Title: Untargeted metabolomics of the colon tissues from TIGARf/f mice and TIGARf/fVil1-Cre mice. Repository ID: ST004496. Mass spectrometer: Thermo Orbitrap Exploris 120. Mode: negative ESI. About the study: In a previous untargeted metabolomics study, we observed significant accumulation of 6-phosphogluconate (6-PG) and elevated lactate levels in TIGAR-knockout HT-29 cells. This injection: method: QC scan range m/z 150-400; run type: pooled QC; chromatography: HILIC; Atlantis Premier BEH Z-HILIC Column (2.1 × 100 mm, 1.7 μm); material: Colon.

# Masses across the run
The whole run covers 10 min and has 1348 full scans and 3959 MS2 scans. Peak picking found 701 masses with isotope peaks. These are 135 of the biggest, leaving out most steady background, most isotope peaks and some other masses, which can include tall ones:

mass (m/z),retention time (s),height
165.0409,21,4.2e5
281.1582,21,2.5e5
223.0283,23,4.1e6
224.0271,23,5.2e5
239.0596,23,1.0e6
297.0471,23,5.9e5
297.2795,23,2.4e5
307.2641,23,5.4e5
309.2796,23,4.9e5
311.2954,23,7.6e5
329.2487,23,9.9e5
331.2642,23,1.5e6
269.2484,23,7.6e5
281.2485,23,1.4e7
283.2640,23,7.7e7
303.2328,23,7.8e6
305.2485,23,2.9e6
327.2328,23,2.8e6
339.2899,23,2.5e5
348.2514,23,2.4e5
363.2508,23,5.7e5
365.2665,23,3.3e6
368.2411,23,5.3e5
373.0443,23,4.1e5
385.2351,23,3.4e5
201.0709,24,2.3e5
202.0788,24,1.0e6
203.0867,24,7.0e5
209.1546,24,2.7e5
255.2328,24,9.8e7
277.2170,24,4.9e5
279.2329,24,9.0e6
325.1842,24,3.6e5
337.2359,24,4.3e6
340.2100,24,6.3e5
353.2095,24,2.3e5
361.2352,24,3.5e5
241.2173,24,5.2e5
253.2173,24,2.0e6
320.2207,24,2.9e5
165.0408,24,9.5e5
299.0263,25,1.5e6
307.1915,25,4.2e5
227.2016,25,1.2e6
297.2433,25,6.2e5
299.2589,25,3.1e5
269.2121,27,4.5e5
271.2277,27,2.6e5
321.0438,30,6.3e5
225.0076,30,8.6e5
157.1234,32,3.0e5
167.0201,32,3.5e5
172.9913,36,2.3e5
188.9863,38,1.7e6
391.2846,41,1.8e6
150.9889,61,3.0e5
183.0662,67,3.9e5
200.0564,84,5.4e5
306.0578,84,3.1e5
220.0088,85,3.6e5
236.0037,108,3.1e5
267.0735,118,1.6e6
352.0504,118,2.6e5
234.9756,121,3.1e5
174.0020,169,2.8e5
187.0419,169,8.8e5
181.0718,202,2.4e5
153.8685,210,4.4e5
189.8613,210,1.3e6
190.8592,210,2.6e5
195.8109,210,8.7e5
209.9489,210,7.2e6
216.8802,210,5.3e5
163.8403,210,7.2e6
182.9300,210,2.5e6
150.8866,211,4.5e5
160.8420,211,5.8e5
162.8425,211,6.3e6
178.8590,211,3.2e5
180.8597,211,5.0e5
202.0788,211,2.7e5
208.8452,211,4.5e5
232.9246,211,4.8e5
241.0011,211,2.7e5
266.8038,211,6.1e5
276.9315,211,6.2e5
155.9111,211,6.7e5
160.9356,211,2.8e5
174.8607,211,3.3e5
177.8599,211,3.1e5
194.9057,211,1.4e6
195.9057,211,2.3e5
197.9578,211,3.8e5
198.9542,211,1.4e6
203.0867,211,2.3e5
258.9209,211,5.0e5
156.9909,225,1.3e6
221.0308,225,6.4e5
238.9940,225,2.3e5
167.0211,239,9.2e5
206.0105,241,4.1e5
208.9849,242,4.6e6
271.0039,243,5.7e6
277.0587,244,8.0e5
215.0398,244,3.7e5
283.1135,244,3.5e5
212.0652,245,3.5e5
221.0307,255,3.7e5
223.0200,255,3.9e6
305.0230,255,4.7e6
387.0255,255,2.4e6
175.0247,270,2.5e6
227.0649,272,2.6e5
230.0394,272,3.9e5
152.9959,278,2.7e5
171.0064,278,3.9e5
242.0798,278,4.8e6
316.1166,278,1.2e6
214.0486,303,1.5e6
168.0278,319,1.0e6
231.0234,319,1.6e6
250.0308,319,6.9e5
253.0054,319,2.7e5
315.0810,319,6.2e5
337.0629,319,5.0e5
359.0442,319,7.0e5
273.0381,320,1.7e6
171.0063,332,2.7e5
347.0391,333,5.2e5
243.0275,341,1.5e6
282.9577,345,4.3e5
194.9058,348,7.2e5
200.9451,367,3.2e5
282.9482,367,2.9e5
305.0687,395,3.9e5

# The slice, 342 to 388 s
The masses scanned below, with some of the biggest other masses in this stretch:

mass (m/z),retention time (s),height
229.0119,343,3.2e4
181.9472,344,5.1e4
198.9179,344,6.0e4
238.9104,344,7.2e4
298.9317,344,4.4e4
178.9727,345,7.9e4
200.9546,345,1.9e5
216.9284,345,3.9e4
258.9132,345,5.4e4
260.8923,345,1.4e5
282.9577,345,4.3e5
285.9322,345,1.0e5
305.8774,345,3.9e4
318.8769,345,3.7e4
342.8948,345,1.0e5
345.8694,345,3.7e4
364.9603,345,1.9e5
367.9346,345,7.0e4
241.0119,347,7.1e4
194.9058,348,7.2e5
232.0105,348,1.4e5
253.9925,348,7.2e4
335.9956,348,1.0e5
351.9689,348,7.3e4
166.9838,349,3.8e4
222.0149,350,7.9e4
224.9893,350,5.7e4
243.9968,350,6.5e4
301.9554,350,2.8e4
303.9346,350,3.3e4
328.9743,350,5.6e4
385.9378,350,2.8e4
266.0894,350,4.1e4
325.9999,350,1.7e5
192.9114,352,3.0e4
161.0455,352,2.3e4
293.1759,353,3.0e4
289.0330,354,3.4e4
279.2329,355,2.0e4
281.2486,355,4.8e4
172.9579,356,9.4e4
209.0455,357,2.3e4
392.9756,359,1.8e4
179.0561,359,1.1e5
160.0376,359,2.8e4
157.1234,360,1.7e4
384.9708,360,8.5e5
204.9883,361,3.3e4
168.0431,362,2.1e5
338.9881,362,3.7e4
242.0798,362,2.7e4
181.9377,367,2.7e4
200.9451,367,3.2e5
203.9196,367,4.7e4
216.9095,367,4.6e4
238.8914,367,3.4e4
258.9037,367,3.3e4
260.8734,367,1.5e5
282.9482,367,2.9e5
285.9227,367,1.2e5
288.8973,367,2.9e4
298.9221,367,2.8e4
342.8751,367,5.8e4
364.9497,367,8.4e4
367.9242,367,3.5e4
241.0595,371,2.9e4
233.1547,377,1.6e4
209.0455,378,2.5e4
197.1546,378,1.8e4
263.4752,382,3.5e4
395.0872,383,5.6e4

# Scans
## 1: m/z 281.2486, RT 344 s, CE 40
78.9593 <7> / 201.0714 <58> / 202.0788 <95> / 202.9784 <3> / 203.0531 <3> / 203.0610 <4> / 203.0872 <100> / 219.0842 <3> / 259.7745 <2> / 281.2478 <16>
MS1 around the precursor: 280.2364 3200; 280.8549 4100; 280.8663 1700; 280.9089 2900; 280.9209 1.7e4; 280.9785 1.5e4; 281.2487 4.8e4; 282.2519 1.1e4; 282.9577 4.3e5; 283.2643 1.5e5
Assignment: Composition C18H33O2-; not identified further. Some main peaks are unassigned, so the spectrum may be mixed.

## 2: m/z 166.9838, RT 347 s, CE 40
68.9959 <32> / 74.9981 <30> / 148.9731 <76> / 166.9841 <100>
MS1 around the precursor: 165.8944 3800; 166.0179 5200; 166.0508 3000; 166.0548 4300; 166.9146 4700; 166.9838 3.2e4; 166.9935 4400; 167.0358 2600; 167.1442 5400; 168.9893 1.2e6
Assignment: Reads as inorganic or metal-containing ion. This scan alone may not settle the call. (p = 0.78)

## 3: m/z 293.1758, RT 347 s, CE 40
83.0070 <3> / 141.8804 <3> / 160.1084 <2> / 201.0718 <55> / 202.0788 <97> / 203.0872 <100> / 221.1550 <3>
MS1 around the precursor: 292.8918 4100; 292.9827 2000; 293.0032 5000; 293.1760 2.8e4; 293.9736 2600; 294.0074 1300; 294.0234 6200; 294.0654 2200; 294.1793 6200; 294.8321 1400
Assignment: Best ion formula, uncertain: C17H25O4-. Some main peaks are unassigned, so the spectrum may be mixed.

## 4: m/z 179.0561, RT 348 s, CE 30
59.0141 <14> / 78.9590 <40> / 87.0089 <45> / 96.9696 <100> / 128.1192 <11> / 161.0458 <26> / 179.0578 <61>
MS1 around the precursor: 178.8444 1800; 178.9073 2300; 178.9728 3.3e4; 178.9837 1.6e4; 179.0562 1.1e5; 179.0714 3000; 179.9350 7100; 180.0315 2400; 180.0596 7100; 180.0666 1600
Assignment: Composition C6H11O6-; not identified further.

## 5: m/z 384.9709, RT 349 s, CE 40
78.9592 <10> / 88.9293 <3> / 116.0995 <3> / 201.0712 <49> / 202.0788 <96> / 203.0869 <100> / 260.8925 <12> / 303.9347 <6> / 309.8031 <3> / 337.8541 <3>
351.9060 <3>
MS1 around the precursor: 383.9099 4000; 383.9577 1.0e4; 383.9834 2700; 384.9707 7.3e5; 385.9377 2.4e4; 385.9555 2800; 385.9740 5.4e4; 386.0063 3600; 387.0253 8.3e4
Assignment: Ranked ion formulas (unconfirmed): C16H11Cl2O5S-, score 0.24. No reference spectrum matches.

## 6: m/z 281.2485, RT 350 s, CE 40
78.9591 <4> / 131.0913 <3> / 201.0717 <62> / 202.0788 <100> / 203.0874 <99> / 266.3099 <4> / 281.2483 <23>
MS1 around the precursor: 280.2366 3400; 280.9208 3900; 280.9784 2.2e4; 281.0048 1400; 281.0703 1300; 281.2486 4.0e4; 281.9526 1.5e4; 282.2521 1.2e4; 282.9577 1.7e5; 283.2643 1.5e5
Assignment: Composition C18H33O2-; not identified further. Some main peaks are unassigned, so the spectrum may be mixed.

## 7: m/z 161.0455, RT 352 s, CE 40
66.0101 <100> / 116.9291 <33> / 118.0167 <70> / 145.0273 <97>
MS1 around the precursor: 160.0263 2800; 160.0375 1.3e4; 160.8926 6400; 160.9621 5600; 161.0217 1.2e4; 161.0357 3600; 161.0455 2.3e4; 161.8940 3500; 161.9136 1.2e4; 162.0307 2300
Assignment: Best ion formula, uncertain: C6H9O5-. Another ion of the same compound would help confirm this. The spectrum may be mixed.

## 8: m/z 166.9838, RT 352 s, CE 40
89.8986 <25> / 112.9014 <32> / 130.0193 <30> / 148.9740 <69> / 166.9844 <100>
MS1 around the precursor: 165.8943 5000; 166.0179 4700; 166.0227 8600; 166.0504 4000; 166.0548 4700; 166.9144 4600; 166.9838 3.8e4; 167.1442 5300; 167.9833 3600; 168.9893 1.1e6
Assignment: Reads as inorganic or metal-containing ion. (p = 0.65)

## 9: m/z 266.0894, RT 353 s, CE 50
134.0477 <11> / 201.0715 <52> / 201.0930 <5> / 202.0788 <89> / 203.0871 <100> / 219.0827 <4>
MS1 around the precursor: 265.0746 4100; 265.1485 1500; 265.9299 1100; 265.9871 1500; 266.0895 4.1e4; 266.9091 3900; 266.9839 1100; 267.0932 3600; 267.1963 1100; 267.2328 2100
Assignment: Best ion formula, uncertain: C10H12N5O4-. Some main peaks are unassigned, so the spectrum may be mixed.

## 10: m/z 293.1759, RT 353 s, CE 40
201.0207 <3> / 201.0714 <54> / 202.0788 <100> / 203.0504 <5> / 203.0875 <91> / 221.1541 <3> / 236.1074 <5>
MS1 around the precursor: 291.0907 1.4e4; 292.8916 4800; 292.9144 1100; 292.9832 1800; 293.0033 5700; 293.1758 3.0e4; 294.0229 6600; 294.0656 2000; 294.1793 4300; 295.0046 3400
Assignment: Best ion formula, uncertain: C17H25O4-. Some main peaks are unassigned, so the spectrum may be mixed.

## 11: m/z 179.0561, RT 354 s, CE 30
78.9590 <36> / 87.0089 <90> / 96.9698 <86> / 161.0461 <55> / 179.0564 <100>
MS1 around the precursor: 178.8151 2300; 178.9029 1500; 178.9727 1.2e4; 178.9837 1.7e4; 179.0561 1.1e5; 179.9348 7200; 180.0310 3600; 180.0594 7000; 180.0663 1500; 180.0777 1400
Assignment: Best ion formula, uncertain: C6H11O6-. (p = 0.84).
Fragment ions: 87.0089 C3H3O3- (C3H8O3 lost); 161.0461 C6H9O5- (H2O lost); 179.0564 C6H11O6- (precursor)
Ranked candidates for C6H12O6 [M-H]-: 0.17 myo-Inositol, OC1C(O)C(O)C(O)C(O)C1O; 0.83 not listed

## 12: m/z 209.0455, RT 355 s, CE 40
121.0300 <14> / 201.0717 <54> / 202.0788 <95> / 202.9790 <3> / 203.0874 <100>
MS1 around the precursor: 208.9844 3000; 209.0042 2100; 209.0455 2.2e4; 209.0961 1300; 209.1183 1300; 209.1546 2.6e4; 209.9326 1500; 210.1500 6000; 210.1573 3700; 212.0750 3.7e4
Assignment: C10H9O5-; most likely C10H10O5 as [M-H]-. No structure assigned. Some main peaks are unassigned, so the spectrum may be mixed. The spectrum may be mixed.

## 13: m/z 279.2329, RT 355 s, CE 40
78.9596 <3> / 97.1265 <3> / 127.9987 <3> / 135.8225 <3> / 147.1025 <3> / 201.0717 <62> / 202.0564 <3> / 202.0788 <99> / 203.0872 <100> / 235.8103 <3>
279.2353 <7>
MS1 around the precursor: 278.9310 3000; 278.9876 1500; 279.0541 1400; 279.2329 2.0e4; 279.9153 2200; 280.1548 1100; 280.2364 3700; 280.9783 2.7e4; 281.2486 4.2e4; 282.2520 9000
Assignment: Best ion formula, uncertain: C18H31O2-. Some main peaks are unassigned, so the spectrum may be mixed.

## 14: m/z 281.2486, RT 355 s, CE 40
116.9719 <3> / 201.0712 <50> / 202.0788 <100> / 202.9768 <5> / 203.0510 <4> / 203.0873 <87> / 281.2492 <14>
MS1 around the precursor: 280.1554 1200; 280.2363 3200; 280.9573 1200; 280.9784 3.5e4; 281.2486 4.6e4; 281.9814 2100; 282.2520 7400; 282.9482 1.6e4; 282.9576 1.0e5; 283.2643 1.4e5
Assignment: Composition C18H33O2-; not identified further. Some main peaks are unassigned, so the spectrum may be mixed.

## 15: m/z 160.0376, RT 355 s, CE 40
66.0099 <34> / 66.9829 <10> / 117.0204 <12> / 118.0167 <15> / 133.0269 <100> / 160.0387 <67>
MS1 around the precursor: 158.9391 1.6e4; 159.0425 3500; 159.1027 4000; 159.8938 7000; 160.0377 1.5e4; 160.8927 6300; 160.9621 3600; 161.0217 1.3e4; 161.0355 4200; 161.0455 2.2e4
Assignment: C5H2N7-; most likely C5H3N7 as [M-H]-. No structure assigned. (p = 0.98).
Ranked candidates for C5H3N7 [M-H]-: 0.13 N#CNc1nc(N)nc(C#N)n1 (in silico); 0.06 [4-(cyanoamino)-1,3,5-triazin-2-yl]cyanamide, N#CNc1ncnc(NC#N)n1; 0.04 N#Cc1nnc2ncnn2c1N; 0.03 N#Cc1nc(-n2cnnc2)n[nH]1 (in silico); 0.74 not listed

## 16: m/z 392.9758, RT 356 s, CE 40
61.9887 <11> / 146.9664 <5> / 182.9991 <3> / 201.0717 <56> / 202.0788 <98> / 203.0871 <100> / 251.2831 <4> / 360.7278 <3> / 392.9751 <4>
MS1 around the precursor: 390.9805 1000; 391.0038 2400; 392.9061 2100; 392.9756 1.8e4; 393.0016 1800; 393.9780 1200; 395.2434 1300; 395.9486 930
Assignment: Ranked ion formulas (unconfirmed): C18H11Cl2O4S-, score 0.21. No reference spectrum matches.

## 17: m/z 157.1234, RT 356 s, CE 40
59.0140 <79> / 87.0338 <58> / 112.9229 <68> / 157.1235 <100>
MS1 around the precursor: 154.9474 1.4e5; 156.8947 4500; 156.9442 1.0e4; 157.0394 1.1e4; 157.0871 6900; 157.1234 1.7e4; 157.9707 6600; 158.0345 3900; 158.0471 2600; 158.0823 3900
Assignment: C9H17O2-; most likely C9H18O2 as [M-H]-. No structure assigned. The spectrum may be mixed.

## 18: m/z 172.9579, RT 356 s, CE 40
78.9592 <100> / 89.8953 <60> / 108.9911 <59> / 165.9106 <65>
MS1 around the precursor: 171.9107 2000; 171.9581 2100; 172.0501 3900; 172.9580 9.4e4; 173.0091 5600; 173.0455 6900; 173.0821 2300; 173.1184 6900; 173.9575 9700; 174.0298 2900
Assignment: Reads as inorganic or metal-containing ion. (p = 0.65)

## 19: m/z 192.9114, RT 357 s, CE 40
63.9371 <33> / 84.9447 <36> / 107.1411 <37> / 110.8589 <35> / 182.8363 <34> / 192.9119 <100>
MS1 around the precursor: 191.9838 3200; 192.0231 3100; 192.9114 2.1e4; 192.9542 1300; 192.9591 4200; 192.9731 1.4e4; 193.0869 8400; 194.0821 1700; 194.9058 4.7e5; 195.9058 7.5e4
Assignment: Reads as inorganic or metal-containing ion. (p = 0.65) The spectrum may be mixed.

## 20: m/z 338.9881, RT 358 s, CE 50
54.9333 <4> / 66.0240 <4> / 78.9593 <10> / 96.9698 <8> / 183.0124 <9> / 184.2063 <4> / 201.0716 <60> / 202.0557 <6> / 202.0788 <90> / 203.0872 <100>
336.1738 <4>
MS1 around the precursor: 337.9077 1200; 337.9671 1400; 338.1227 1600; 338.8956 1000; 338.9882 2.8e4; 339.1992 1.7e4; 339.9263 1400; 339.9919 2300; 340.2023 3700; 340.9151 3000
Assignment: Best ion formula, uncertain: C6H13O12P2-. Some main peaks are unassigned, so the spectrum may be mixed.

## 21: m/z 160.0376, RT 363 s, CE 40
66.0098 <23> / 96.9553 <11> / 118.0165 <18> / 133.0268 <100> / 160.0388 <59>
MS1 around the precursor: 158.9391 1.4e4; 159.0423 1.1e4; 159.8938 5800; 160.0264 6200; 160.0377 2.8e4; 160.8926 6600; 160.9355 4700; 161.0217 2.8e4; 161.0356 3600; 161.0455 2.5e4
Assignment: C5H2N7-; most likely C5H3N7 as [M-H]-. No structure assigned. (p = 0.99).
Ranked candidates for C5H3N7 [M-H]-: 0.13 N#CNc1nc(N)nc(C#N)n1 (in silico); 0.06 [4-(cyanoamino)-1,3,5-triazin-2-yl]cyanamide, N#CNc1ncnc(NC#N)n1; 0.04 N#Cc1nnc2ncnn2c1N; 0.03 N#Cc1nc(-n2cnnc2)n[nH]1 (in silico); 0.74 not listed

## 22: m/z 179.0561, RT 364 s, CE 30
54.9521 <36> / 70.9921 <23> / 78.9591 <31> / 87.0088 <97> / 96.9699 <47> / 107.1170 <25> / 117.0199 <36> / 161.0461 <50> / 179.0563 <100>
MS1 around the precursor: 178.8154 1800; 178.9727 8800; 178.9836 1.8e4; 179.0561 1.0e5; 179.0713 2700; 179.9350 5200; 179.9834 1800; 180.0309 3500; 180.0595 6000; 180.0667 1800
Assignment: C6H11O6-; most likely C6H12O6 as [M-H]-. No structure assigned. (p = 0.95).
Fragment ions: 87.0088 C3H3O3- (C3H8O3 lost); 117.0199 C4H5O4- (C2H6O2 lost); 161.0461 C6H9O5- (H2O lost); 179.0563 C6H11O6- (precursor)

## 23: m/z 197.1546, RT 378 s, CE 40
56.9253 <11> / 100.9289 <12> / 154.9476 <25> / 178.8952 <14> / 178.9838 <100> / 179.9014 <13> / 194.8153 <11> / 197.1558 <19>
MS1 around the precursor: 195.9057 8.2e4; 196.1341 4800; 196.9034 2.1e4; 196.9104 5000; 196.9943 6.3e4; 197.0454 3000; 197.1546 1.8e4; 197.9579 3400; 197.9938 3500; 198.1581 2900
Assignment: Best ion formula, uncertain: C12H21O2-. Some main peaks are unassigned, so the spectrum may be mixed. The spectrum may be mixed.

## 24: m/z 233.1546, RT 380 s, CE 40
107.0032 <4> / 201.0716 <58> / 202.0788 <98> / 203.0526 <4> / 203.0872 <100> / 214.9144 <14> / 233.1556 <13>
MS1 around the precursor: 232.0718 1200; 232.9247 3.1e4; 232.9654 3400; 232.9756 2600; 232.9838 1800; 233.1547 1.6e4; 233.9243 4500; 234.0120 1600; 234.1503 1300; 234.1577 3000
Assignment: Best ion formula, uncertain: C15H21O2-. Some main peaks are unassigned, so the spectrum may be mixed. The spectrum may be mixed.

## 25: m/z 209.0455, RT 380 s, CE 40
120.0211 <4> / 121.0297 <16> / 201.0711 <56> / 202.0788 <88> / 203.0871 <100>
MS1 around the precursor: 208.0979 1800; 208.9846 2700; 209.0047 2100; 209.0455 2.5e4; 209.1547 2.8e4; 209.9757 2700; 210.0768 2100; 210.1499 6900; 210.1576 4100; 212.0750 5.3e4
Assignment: Best ion formula, uncertain: C10H9O5-. Some main peaks are unassigned, so the spectrum may be mixed. The spectrum may be mixed.

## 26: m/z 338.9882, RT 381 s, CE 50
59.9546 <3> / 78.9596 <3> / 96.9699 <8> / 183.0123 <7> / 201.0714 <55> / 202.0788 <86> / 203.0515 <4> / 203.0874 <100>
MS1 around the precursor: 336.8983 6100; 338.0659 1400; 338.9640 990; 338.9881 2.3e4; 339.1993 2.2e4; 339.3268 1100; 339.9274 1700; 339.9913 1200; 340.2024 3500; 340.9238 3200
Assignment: Best ion formula, uncertain: C6H13O12P2-. Some main peaks are unassigned, so the spectrum may be mixed. The spectrum may be mixed.

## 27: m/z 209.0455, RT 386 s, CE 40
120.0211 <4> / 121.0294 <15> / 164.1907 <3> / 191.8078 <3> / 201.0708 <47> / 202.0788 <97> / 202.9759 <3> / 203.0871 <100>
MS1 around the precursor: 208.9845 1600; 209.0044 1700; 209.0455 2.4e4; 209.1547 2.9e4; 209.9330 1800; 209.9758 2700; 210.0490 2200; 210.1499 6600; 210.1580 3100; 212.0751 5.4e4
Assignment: C10H9O5-; most likely C10H10O5 as [M-H]-. No structure assigned. Some main peaks are unassigned, so the spectrum may be mixed. The spectrum may be mixed.

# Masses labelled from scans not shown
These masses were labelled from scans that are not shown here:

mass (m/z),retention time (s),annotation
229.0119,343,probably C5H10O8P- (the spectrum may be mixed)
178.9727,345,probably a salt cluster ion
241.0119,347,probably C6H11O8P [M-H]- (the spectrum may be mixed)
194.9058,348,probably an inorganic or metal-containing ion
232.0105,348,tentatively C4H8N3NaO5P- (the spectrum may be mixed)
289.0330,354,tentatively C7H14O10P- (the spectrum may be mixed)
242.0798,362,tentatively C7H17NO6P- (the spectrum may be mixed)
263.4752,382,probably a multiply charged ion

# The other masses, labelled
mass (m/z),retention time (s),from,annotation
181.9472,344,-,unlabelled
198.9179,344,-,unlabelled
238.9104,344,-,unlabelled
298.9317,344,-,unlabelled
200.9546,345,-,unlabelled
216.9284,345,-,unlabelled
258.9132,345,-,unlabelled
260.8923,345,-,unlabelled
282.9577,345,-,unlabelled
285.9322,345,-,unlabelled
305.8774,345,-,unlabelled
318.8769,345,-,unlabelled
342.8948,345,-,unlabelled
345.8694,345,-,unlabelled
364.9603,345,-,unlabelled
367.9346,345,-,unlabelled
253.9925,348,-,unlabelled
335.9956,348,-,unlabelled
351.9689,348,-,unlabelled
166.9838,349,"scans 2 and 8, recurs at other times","probably an inorganic or metal-containing ion (perhaps background, or a peak's tail)"
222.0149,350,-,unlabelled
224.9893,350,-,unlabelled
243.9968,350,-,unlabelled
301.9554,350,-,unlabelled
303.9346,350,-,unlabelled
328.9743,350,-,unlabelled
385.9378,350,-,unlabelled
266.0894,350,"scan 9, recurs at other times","tentatively C10H12N5O4- (the spectrum may be mixed) (perhaps background, or a peak's tail)"
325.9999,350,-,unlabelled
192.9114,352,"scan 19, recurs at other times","probably an inorganic or metal-containing ion (perhaps background, or a peak's tail)"
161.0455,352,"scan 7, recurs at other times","tentatively C6H9O5- (the spectrum may be mixed) (perhaps background, or a peak's tail)"
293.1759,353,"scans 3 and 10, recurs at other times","tentatively C17H25O4- (the spectrum may be mixed) (perhaps background, or a peak's tail)"
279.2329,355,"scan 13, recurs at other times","tentatively C18H31O2- (the spectrum may be mixed) (perhaps background, or a peak's tail)"
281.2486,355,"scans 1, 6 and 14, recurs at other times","probably C18H33O2- (the spectrum may be mixed) (perhaps background, or a peak's tail)"
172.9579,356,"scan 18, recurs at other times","probably an inorganic or metal-containing ion (perhaps background, or a peak's tail)"
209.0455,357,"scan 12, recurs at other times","probably C10H10O5 [M-H]- (the spectrum may be mixed) (perhaps background, or a peak's tail)"
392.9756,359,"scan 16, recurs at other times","unlabelled (perhaps background, or a peak's tail)"
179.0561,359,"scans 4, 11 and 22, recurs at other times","probably C6H12O6 [M-H]- (perhaps background, or a peak's tail)"
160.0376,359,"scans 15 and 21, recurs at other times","probably C5H3N7 [M-H]- (perhaps background, or a peak's tail)"
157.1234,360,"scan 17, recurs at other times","probably C9H18O2 [M-H]- (the spectrum may be mixed) (perhaps background, or a peak's tail)"
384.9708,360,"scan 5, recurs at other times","unlabelled (perhaps background, or a peak's tail)"
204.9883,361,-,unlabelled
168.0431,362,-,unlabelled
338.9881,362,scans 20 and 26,tentatively C6H13O12P2- (the spectrum may be mixed)
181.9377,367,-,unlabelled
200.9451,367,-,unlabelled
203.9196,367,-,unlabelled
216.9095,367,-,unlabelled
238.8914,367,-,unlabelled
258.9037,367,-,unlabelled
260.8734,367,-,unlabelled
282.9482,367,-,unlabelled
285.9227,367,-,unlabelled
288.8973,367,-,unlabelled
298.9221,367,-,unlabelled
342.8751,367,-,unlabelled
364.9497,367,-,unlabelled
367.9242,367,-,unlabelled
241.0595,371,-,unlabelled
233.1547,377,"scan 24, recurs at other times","tentatively C15H21O2- (the spectrum may be mixed) (perhaps background, or a peak's tail)"
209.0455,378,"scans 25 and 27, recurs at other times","probably C10H10O5 [M-H]- (the spectrum may be mixed) (perhaps background, or a peak's tail)"
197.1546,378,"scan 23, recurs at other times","tentatively C12H21O2- (the spectrum may be mixed) (perhaps background, or a peak's tail)"
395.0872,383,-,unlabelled